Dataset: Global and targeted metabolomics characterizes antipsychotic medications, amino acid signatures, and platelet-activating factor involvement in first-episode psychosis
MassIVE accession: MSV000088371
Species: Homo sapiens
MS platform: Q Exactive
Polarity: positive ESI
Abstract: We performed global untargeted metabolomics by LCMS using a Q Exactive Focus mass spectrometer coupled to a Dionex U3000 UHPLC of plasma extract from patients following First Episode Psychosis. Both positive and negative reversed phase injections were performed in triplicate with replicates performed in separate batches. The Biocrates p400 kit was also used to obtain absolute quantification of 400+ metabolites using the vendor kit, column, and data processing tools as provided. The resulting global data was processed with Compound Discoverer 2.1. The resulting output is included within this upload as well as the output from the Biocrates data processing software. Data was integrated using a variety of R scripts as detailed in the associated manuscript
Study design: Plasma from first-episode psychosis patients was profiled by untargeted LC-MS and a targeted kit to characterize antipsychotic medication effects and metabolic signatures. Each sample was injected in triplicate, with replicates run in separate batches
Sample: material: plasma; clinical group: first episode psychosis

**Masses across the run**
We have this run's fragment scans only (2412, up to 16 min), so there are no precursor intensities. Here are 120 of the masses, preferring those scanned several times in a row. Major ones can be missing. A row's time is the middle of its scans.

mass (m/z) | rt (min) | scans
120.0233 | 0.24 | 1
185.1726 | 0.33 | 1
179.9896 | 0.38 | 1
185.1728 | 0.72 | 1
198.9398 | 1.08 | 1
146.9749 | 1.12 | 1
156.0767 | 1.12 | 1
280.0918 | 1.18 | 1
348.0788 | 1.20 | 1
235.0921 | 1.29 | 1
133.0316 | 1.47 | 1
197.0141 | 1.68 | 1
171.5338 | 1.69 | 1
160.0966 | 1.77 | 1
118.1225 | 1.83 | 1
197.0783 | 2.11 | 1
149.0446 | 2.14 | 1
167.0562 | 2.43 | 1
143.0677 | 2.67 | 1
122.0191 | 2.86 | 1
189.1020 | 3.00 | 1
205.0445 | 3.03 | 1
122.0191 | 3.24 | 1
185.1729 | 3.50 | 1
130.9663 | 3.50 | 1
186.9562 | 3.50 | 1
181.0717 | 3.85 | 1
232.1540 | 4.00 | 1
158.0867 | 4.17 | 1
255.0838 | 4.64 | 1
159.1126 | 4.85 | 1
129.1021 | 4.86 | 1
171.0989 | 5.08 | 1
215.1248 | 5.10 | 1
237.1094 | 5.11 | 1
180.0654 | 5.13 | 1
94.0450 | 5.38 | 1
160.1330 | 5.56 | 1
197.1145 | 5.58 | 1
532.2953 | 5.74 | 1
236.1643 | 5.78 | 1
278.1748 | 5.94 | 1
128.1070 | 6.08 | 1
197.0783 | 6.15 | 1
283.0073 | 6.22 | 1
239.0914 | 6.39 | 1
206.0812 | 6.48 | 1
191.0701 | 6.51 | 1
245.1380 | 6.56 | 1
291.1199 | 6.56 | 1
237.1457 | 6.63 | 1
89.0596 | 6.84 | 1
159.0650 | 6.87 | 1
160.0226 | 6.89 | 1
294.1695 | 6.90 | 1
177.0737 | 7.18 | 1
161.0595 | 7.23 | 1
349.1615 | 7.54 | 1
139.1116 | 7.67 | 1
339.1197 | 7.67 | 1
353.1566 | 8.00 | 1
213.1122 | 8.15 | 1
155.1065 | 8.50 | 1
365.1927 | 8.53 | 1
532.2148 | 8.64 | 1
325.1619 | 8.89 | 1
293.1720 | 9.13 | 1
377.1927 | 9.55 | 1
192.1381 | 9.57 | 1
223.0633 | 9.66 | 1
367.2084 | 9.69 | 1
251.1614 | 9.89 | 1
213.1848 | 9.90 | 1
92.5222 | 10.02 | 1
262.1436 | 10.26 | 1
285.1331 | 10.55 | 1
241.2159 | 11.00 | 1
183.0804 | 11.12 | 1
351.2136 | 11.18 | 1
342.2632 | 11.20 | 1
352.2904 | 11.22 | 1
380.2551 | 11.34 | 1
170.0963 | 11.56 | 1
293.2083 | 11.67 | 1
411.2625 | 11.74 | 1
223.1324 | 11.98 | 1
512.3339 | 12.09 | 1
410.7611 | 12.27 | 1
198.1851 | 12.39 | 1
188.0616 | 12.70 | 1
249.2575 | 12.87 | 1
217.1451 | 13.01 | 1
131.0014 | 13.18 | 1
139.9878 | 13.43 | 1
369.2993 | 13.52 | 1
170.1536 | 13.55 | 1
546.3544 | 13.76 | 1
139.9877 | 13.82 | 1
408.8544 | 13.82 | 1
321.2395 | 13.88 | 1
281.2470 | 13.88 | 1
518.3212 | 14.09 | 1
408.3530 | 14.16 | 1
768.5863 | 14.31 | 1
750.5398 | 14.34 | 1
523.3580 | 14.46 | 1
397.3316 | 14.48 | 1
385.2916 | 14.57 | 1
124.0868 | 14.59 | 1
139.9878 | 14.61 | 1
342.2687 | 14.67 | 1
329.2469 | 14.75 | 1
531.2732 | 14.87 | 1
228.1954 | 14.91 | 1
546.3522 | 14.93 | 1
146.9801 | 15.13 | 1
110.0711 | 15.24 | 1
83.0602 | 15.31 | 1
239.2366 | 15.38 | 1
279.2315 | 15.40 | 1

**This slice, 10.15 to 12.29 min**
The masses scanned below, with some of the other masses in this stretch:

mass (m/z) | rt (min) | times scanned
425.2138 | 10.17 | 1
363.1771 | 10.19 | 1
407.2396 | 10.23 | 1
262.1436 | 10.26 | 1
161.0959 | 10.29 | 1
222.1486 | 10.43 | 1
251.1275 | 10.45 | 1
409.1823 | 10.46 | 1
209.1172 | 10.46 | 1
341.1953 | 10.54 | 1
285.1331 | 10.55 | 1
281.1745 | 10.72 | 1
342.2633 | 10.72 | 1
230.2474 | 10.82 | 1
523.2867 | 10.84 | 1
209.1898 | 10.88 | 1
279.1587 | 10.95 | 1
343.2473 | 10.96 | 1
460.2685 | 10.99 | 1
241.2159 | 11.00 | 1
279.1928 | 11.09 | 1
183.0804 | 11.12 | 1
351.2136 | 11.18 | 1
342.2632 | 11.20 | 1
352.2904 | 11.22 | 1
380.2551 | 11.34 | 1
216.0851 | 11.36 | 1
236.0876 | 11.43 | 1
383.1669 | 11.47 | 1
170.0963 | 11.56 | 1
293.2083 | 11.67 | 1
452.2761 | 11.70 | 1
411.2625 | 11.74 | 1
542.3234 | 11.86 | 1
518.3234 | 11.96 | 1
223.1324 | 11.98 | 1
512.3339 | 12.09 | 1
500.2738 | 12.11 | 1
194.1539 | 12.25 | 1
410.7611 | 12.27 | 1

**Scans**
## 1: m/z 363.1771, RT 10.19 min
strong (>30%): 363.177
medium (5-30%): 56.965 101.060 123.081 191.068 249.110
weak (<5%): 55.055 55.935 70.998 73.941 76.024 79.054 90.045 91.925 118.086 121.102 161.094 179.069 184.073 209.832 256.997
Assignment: Fragments with one fitting formula: 123.081 C8H11O+, 121.102 C9H13+, 118.086 C5H12NO2+, 101.060 C5H9O2+, 55.055 C4H7+. No confident formula. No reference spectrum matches.

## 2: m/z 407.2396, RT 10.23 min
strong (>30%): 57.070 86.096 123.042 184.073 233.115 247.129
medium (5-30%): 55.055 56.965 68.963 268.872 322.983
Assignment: Fragments with one fitting formula: 86.096 C5H12N+, 57.070 C4H9+, 55.055 C4H7+. No confident formula. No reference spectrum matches.

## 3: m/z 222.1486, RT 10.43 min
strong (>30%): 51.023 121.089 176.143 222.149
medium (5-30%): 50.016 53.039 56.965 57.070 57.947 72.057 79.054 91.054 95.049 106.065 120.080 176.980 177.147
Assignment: Ion formula C13H20NO2+; adduct and structure open. Estimated probability 1.00. Class: Carboxylic acids and derivatives.

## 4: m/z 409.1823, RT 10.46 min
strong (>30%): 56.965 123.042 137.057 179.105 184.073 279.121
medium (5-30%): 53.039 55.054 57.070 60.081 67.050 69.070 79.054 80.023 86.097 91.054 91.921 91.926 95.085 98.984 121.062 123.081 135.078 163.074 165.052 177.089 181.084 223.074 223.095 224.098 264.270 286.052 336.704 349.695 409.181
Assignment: Fragments with one fitting formula: 123.081 C8H11O+, 95.085 C7H11+, 86.097 C5H12N+, 57.070 C4H9+, 55.054 C4H7+. No confident formula. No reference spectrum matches.

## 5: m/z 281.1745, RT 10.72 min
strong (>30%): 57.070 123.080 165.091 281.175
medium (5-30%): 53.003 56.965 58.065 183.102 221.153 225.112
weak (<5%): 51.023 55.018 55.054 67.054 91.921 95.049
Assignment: Ion formula C16H25O4+; adduct and structure open. Estimated probability 0.99.

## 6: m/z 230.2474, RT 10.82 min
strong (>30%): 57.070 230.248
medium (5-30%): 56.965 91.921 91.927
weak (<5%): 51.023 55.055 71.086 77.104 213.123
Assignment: Ion formula C14H32NO+; adduct and structure open. Estimated probability 0.94.

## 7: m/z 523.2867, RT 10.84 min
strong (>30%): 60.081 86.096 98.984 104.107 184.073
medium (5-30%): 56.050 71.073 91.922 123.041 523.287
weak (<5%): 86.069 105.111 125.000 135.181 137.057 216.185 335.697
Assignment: Fragments with one fitting formula: 104.107 C5H14NO+, 86.096 C5H12N+, 60.081 C3H10N+, 56.050 C3H6N+. Commonly read as 104.107 (choline), though other structures fit. No confident formula. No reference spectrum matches.

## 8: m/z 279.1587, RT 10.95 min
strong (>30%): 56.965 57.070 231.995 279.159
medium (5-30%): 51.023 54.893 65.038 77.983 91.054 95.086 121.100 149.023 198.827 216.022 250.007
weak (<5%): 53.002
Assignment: Fragment formulas: 149.023 C8H5O3+, 57.070 C4H9+. Likely formula C16H22O4 ([M+H]+, ion C16H23O4+). Some main peaks are unassigned, so the spectrum may be mixed.

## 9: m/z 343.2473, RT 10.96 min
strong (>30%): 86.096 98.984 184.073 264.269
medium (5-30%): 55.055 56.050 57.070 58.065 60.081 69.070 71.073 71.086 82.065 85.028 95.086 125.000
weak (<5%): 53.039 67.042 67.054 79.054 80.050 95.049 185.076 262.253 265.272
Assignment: Fragments with one fitting formula: 86.096 C5H12N+, 82.065 C5H8N+, 60.081 C3H10N+, 57.070 C4H9+, 56.050 C3H6N+. No confident formula. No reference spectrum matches.

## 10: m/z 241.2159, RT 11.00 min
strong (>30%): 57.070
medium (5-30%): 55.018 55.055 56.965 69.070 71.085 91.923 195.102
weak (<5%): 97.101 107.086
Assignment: Ion formula C15H29O2+; adduct and structure open. Estimated probability 0.99.

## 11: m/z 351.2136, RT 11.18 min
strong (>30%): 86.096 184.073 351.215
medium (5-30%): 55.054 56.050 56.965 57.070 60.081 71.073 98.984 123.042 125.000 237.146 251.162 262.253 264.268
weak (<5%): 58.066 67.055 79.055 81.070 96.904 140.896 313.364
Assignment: Fragments with one fitting formula: 86.096 C5H12N+, 60.081 C3H10N+, 57.070 C4H9+, 56.050 C3H6N+, 55.054 C4H7+. No confident formula. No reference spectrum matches.

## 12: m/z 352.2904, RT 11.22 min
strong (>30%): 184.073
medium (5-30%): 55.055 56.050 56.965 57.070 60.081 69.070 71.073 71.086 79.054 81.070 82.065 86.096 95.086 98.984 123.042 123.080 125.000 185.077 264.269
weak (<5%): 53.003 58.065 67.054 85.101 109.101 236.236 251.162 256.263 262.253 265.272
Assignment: Fragments with one fitting formula: 86.096 C5H12N+, 82.065 C5H8N+, 60.081 C3H10N+, 57.070 C4H9+, 56.050 C3H6N+. No confident formula. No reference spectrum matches.

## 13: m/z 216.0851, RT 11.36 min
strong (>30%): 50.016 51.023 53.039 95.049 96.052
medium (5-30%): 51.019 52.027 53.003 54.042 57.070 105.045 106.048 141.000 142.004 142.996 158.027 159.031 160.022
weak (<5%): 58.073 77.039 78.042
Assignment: Losses from the precursor: C4H8 to 160.022. Fragments with one fitting formula: 105.045 C6H5N2+, 95.049 C6H7O+, 57.070 C4H9+, 53.039 C4H5+, 51.023 C4H3+. No confident formula. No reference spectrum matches.

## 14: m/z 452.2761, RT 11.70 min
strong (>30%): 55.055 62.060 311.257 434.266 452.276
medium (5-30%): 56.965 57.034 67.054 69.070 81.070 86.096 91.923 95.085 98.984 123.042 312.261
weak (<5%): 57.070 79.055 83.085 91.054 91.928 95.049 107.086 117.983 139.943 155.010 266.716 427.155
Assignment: Fragments are those of a lysophosphatidylethanolamine. Mass fits LPE 16:1, C21H42NO7P, as [M+H]+.

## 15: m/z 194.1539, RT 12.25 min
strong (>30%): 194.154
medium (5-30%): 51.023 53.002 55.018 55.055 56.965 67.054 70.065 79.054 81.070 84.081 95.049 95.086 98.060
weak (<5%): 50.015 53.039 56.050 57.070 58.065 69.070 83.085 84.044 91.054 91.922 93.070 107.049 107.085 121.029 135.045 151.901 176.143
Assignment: Best ion formula, uncertain: C12H20NO+. Estimated probability 0.71.
Chance of each structure for C12H19NO [M+H]+:
- 1-azatricyclo[7.3.1.05,13]tridecan-2-one, O=C1CCC2CCCC3CCCN1C32: 0.21
- none of these: 0.79

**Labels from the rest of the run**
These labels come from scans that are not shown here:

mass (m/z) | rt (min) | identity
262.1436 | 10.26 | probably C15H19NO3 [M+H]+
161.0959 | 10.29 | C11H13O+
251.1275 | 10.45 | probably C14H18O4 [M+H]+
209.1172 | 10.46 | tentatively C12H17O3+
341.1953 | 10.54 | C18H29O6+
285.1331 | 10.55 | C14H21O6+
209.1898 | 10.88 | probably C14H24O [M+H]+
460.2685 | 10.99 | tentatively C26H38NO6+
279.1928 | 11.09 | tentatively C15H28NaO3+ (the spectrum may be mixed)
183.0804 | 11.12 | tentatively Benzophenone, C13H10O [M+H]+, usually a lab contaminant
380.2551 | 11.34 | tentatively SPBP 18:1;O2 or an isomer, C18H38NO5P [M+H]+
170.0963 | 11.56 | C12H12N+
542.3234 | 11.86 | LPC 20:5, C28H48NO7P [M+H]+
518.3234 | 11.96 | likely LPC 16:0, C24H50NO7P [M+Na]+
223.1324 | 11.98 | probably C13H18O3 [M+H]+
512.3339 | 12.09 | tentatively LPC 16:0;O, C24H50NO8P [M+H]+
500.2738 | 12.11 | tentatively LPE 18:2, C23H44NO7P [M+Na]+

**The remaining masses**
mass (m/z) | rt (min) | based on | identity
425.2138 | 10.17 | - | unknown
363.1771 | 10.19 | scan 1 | unknown
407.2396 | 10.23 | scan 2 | unknown
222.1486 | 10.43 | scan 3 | C13H20NO2+
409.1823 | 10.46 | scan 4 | unknown
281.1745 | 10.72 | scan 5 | C16H25O4+
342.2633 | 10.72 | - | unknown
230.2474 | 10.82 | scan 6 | C14H32NO+
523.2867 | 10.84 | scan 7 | unknown
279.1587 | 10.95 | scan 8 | probably C16H22O4 [M+H]+ (the spectrum may be mixed)
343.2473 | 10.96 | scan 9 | unknown
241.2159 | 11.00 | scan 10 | C15H29O2+
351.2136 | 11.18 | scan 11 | unknown
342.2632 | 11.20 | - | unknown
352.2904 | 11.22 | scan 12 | unknown
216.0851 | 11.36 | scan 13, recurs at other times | unknown (perhaps background, or a peak's tail)
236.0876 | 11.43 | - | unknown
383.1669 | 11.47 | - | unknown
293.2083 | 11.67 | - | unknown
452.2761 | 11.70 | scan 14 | LPE 16:1, C21H42NO7P [M+H]+
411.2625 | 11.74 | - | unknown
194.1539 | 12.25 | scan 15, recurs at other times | tentatively C12H20NO+ (perhaps background, or a peak's tail)
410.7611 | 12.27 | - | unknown